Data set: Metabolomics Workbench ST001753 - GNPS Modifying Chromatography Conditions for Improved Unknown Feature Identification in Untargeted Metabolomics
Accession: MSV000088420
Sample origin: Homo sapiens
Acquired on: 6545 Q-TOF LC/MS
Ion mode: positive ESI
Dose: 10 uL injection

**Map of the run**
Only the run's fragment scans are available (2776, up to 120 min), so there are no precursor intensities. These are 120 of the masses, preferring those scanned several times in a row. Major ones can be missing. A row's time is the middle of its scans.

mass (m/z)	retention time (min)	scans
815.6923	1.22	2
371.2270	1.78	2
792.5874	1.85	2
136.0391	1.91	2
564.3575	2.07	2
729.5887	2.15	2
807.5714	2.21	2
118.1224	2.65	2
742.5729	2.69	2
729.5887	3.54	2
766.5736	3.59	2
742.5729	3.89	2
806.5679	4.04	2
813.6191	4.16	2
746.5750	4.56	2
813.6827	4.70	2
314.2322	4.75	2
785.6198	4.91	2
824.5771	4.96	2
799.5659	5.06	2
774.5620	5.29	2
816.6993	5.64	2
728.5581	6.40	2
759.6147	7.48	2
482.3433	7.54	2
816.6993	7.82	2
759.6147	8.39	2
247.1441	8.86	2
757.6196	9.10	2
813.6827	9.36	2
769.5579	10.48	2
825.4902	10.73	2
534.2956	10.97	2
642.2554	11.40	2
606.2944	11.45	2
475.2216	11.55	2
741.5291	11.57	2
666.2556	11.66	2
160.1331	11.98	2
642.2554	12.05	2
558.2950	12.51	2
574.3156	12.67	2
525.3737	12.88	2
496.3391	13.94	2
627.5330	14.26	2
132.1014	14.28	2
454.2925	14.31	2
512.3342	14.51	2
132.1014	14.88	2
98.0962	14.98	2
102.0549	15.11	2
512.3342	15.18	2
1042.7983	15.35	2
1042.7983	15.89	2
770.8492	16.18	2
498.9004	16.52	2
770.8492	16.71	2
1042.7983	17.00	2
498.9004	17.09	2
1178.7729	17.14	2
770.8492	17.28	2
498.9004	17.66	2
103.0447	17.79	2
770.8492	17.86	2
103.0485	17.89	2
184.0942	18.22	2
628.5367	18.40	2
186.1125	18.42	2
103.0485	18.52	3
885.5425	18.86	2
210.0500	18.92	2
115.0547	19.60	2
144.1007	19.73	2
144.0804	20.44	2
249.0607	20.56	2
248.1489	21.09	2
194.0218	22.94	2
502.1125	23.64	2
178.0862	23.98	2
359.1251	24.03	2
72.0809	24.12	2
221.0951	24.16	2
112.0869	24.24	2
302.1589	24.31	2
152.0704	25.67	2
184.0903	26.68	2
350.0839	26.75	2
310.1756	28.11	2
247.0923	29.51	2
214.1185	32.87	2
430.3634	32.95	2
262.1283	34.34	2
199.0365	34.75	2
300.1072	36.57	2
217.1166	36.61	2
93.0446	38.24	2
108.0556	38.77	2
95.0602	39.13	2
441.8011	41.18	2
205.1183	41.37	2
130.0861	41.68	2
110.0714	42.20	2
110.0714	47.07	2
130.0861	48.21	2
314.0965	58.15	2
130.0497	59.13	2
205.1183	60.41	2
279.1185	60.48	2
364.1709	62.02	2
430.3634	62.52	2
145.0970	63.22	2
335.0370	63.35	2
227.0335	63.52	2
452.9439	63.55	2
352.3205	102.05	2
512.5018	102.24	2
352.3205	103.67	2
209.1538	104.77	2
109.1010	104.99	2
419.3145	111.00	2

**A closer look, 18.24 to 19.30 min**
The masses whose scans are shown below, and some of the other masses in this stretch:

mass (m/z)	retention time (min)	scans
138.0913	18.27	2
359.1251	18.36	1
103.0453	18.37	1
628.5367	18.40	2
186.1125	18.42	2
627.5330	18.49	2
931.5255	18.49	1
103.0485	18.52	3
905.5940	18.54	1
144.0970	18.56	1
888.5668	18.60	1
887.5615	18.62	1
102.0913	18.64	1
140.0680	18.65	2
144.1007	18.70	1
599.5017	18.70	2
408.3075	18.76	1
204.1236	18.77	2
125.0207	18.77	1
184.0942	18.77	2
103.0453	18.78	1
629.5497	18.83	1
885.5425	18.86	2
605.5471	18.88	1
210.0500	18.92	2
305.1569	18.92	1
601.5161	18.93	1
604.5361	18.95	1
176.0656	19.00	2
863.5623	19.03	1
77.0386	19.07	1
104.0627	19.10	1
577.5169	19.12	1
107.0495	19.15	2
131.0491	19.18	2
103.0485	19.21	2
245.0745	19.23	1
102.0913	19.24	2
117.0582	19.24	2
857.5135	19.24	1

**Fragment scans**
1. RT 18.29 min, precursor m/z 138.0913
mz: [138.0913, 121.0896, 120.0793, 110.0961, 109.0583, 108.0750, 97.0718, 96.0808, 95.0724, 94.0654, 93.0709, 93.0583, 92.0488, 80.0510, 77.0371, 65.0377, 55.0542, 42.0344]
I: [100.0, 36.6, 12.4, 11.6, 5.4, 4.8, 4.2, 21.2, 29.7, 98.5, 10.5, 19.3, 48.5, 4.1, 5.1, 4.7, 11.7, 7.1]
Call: The ion is C8H12NO+. Likely class: Pyridines and derivatives.
Structure candidates for C8H12NO [M]+, most likely first: 1-hydroxy-2,3,6-trimethylpyridin-1-ium, Cc1ccc(C)[n+](O)c1C (0.09) | 1-hydroxy-3,4,5-trimethylpyridin-1-ium, Cc1c[n+](O)cc(C)c1C (0.07) | 1-hydroxy-2,3,4-trimethylpyridin-1-ium, Cc1cc[n+](O)c(C)c1C (0.05) | 1-hydroxy-2,4,6-trimethylpyridin-1-ium, Cc1cc(C)[n+](O)c(C)c1 (0.05) | something else (0.74)
Annotated peaks: 42.0344 C2H4N+ (loss of C6H8O) | 55.0542 C4H7+ (loss of C4H5NO) | 65.0377 C5H5+ (loss of C3H7NO) | 92.0488 C6H6N+ (loss of C2H6O) | 94.0654 C6H8N+ (loss of C2H4O) | 96.0808 C6H10N+ (loss of C2H2O) | 110.0961 C7H12N+ (loss of CO) | 138.0913 C8H12NO+ (precursor)

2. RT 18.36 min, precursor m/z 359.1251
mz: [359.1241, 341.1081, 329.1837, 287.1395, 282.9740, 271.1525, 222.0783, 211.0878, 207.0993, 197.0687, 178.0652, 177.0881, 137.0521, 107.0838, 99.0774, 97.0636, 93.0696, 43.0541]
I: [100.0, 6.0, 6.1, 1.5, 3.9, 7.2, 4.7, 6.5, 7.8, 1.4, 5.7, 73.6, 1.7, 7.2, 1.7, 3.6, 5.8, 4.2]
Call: Small ions: 93.0696 C7H9+, 43.0541 C3H7+.

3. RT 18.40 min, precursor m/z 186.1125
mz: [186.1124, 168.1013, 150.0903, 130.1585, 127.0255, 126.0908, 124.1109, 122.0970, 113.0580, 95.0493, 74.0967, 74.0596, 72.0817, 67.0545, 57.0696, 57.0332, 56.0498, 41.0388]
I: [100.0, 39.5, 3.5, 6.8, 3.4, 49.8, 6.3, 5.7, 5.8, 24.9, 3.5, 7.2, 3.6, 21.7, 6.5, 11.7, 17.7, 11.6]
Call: The ion is C9H16NO3+.
Annotated peaks: 41.0388 C3H5+ | 56.0498 C3H6N+ | 57.0332 C3H5O+ | 57.0696 C4H9+ | 67.0545 C5H7+ | 72.0817 C4H10N+ | 74.0596 C3H8NO+ | 74.0967 C4H12N+ | 95.0493 C6H7O+ (loss of C3H9NO2) | 122.0970 C8H12N+ (loss of CH2O2 + H2O) | 126.0908 C7H12NO+ (loss of C2H4O2) | 150.0903 C9H12NO+ (loss of 2 H2O) | 168.1013 C9H14NO2+ (loss of H2O) | 186.1124 C9H16NO3+ (precursor)

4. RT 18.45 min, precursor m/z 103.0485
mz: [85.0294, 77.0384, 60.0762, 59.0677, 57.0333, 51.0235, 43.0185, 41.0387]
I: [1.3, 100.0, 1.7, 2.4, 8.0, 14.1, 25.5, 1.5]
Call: Small ions: 57.0333 C3H5O+.

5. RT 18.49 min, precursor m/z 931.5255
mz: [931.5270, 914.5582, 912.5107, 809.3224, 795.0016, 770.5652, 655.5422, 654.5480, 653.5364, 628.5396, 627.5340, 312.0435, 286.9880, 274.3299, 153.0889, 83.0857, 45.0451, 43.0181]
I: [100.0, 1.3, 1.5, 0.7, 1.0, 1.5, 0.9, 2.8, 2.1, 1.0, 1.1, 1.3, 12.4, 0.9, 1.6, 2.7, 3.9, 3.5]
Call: Small ions: 83.0857 C6H11+, 43.0181 C2H3O+.

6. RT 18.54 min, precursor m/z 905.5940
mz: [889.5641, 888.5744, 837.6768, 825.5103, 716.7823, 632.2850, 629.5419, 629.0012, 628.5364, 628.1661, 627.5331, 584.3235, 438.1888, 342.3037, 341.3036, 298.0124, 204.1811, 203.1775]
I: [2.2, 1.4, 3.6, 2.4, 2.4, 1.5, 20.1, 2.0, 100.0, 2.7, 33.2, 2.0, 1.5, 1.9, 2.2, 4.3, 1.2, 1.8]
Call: Best ion formula, uncertain: C47H87NO13P+. What was isolated is the M+1 isotope of that ion.

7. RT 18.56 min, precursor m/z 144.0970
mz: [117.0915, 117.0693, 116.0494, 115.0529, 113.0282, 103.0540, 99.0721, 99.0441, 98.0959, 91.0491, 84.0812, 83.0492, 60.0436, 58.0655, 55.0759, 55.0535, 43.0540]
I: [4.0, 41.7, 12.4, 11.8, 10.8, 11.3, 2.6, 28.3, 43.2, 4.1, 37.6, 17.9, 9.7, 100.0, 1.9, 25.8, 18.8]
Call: No confident match or formula.

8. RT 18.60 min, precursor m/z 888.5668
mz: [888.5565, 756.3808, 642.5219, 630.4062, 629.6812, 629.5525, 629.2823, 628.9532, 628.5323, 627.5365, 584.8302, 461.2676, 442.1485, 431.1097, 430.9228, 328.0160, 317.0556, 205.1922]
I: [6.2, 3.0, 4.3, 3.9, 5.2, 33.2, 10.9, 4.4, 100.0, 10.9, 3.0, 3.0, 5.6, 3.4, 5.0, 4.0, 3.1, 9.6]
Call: A weak lead: PI 38:4, C47H83O13P, [M+H]+. What was isolated is the M+1 isotope of that ion.

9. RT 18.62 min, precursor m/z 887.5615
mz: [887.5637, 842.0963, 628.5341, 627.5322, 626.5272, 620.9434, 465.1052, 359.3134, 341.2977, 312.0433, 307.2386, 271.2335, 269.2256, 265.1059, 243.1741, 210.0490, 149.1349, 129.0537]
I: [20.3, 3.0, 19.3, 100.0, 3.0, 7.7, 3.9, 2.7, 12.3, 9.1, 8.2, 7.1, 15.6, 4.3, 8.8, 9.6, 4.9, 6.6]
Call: Ion C47H84O13P+, likely [M+H]+ of C47H83O13P; structure open. Likely class: Glycerophospholipids.
Annotated peaks: 129.0537 C6H9O3+ | 243.1741 C17H23O+ | 265.1059 C14H17O5+ | 269.2256 C20H29+ | 307.2386 C16H36O3P+ | 627.5322 C41H71O4+ | 887.5637 C47H84O13P+ (precursor)

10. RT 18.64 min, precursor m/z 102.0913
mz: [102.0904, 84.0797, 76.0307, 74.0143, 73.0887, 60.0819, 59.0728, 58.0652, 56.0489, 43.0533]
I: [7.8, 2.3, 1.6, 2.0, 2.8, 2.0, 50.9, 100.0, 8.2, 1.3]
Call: The ion is C5H12NO+. Likely class: Organonitrogen compounds.
Annotated peaks: 56.0489 C3H6N+ (loss of C2H6O) | 58.0652 C3H8N+ (loss of C2H4O) | 102.0904 C5H12NO+ (precursor)

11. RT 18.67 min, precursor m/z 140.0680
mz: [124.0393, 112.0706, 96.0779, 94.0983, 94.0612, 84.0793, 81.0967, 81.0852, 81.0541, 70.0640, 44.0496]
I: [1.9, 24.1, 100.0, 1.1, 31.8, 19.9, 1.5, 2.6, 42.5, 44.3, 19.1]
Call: Best ion formula, uncertain: C5H11NNaO2+.
Annotated peaks: 44.0496 C2H6N+ (loss of C3H5NaO2) | 96.0779 C4H11NNa+ (loss of CO2)

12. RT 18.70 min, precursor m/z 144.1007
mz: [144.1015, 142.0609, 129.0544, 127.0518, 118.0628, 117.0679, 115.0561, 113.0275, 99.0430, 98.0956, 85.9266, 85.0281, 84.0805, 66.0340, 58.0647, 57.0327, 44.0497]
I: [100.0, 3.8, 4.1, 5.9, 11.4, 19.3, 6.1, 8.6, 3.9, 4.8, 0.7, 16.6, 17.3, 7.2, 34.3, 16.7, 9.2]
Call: Mass differences fit C2H7N to 99.0430, CH2O2 to 98.0956, C3H9N to 85.0281, C2H4O2 to 84.0805. Small ions: 85.0281 C4H5O2+, 84.0805 C5H10N+, 58.0647 C3H8N+, 57.0327 C3H5O+, 44.0497 C2H6N+.

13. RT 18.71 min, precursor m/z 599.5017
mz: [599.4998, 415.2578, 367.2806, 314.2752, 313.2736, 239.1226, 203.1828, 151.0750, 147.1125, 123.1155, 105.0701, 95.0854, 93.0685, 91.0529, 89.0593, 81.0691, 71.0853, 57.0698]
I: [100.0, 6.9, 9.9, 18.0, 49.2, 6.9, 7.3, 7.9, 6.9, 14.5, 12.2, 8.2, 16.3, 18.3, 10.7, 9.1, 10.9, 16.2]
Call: Best ion formula, uncertain: C39H67O4+.
Annotated peaks: 57.0698 C4H9+ | 71.0853 C5H11+ | 81.0691 C6H9+ | 95.0854 C7H11+ | 105.0701 C8H9+ | 151.0750 C9H11O2+ | 313.2736 C19H37O3+ | 599.4998 C39H67O4+ (precursor)

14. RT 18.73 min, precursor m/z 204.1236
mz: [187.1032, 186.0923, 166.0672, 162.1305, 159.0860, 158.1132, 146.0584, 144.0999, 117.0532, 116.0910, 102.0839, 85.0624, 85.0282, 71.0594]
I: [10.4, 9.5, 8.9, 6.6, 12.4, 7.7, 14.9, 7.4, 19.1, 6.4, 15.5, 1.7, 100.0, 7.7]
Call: The ion is C9H18NO4+. This scan alone may not settle the call.
Annotated peaks: 85.0282 C4H5O2+

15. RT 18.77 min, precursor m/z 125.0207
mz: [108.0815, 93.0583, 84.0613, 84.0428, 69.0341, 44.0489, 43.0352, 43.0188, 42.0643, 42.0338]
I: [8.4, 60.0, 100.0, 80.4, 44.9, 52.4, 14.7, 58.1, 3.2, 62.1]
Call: The ion is C4H6NaO3+. This ion alone may not settle the call. Much of the strong signal is not assigned to this ion.

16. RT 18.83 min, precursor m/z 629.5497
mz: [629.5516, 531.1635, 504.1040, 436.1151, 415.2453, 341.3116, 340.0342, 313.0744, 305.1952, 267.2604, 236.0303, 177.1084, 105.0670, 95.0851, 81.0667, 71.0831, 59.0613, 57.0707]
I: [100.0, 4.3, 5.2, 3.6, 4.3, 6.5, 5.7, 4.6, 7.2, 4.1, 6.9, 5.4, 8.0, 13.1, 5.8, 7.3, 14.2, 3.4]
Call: Best ion formula, uncertain: C41H73O4+.

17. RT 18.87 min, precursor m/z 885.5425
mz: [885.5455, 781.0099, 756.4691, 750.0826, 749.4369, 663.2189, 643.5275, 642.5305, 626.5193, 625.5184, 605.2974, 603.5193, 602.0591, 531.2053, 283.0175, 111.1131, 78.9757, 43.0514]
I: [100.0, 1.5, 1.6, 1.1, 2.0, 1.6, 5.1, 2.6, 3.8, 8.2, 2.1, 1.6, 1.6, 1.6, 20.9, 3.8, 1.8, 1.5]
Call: Best ion formula, uncertain: C45H83NaO13P+. This scan alone may not settle the call.
Annotated peaks: 283.0175 C6H13NaO9P+ | 603.5193 C35H71O7+ | 885.5455 C45H83NaO13P+ (precursor)

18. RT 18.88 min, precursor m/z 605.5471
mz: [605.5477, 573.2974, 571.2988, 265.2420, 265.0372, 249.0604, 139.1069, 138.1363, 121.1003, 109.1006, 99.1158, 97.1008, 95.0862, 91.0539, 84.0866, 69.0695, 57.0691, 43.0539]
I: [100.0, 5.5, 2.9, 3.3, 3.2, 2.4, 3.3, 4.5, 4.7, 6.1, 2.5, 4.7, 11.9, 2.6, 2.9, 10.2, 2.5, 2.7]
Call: Best ion formula, uncertain: C39H73O4+.
Annotated peaks: 43.0539 C3H7+ | 57.0691 C4H9+ | 69.0695 C5H9+ | 91.0539 C7H7+ | 95.0862 C7H11+ | 97.1008 C7H13+ | 99.1158 C7H15+ | 109.1006 C8H13+ | 121.1003 C9H13+ | 605.5477 C39H73O4+ (precursor)

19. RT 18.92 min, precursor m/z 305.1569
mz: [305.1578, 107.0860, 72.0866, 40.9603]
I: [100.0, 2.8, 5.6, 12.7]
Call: The ion is C12H26NaO7+. This ion alone may not settle the call.

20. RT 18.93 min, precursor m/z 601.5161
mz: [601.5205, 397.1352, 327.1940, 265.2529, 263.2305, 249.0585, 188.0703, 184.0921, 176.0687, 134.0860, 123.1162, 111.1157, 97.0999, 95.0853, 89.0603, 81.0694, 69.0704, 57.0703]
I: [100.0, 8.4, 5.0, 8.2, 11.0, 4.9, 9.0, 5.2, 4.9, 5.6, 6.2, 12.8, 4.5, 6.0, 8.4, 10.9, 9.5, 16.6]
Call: Small ions: 123.1162 C9H15+, 95.0853 C7H11+, 89.0603 C4H9O2+, 81.0694 C6H9+, 69.0704 C5H9+, 57.0703 C4H9+.

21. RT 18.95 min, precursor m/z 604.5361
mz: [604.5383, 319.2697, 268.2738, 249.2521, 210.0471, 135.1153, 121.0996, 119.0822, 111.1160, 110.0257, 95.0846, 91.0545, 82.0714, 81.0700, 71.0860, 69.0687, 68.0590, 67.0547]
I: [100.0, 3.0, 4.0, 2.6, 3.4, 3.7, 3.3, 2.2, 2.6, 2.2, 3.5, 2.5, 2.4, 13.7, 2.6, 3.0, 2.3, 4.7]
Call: Small ions: 111.1160 C8H15+, 91.0545 C7H7+, 81.0700 C6H9+, 71.0860 C5H11+, 67.0547 C5H7+.

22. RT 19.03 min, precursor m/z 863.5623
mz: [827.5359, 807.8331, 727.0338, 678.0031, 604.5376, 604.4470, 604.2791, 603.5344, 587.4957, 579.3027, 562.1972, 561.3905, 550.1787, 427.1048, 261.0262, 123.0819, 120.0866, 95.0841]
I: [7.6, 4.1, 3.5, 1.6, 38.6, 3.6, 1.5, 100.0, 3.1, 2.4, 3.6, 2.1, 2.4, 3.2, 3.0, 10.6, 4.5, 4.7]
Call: Probably PI 36:2, C45H83O13P, as [M+H]+. This ion alone may not settle the call.
Annotated peaks: 603.5344 C39H71O4+

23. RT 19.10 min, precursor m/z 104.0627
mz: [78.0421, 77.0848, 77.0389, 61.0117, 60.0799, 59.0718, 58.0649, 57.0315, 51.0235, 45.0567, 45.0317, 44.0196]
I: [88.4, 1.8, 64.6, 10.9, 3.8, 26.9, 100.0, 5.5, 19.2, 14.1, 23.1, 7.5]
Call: Small ions: 77.0389 C6H5+, 51.0235 C4H3+.

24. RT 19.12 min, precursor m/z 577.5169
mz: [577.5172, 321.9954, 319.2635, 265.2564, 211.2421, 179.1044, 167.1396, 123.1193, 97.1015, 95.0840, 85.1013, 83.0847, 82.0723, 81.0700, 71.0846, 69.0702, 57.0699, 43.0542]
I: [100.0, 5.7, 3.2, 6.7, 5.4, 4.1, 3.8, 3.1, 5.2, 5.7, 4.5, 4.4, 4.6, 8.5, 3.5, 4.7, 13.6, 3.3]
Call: Best ion formula, uncertain: C37H69O4+. Likely class: Glycerolipids.
Annotated peaks: 43.0542 C3H7+ | 57.0699 C4H9+ | 69.0702 C5H9+ | 71.0846 C5H11+ | 81.0700 C6H9+ | 83.0847 C6H11+ | 85.1013 C6H13+ | 97.1015 C7H13+ | 211.2421 C15H31+ | 319.2635 C21H35O2+ | 577.5172 C37H69O4+ (precursor)

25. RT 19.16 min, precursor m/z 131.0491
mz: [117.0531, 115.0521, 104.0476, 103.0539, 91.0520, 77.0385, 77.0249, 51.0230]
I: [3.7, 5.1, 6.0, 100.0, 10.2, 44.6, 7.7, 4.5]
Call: Ion C9H7O+, likely [M+H]+ of C9H6O; structure open.
Annotated peaks: 51.0230 C4H3+ (loss of C5H4O) | 77.0385 C6H5+ (loss of C3H2O) | 103.0539 C8H7+ (loss of CO)

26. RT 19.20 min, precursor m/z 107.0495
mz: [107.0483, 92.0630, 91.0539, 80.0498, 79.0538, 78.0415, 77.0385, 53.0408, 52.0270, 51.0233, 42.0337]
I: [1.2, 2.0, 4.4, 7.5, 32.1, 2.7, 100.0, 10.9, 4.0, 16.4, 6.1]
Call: The ion is C7H7O+.
Annotated peaks: 51.0233 C4H3+ (loss of C3H4O) | 77.0385 C6H5+ (loss of CH2O) | 79.0538 C6H7+ (loss of CO) | 107.0483 C7H7O+ (precursor)

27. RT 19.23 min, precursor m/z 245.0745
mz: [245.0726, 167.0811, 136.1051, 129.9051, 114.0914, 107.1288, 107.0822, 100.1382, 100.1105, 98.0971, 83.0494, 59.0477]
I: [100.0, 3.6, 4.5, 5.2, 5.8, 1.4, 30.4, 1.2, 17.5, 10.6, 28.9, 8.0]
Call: Small ions: 167.0811 C8H11N2O2+.

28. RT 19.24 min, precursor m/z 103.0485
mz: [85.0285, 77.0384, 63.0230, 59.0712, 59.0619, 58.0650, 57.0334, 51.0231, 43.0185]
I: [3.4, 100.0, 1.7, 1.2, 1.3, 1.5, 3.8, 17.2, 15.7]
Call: Unknown.

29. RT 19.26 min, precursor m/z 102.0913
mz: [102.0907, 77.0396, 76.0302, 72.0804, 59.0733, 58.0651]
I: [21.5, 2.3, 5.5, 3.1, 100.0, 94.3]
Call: The ion is C5H12NO+. Likely class: Organonitrogen compounds.
Annotated peaks: 58.0651 C3H8N+ (loss of C2H4O) | 102.0907 C5H12NO+ (precursor)

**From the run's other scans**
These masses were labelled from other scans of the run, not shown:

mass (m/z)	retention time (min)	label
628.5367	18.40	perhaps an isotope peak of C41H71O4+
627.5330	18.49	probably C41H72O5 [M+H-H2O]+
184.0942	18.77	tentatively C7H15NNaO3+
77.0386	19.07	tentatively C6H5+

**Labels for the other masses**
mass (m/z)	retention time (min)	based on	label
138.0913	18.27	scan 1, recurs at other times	C8H12NO+ (perhaps background, or a peak's tail)
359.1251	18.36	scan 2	unassigned
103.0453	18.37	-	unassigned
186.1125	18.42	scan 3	C9H16NO3+
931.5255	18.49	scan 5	unassigned
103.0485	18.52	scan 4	unassigned
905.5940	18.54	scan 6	perhaps an isotope peak of C47H87NO13P+
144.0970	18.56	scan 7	unassigned
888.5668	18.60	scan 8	perhaps an isotope peak of C47H84O13P+
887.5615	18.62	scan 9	probably C47H83O13P [M+H]+
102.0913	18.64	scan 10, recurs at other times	C5H12NO+ (perhaps background, or a peak's tail)
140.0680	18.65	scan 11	tentatively C5H11NNaO2+
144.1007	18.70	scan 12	unassigned
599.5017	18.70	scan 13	tentatively C39H67O4+
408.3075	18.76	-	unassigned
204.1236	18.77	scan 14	probably C9H18NO4+
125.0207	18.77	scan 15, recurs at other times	probably C4H6NaO3+ (the spectrum may be mixed) (perhaps background, or a peak's tail)
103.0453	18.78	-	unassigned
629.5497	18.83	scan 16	tentatively C41H73O4+
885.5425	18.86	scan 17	tentatively C45H83NaO13P+
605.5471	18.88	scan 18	tentatively C39H73O4+
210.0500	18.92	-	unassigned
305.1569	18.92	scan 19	probably C12H26NaO7+
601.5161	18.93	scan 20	unassigned
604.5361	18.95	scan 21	unassigned
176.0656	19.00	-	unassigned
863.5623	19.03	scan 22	likely PI 36:2, C45H83O13P [M+H]+
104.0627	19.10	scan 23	unassigned
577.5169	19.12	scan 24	tentatively C37H69O4+
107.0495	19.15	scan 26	C7H7O+
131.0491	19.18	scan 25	probably C9H6O [M+H]+
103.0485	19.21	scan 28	unassigned
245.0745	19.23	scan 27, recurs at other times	unassigned (perhaps background, or a peak's tail)
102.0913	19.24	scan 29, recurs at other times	C5H12NO+ (perhaps background, or a peak's tail)
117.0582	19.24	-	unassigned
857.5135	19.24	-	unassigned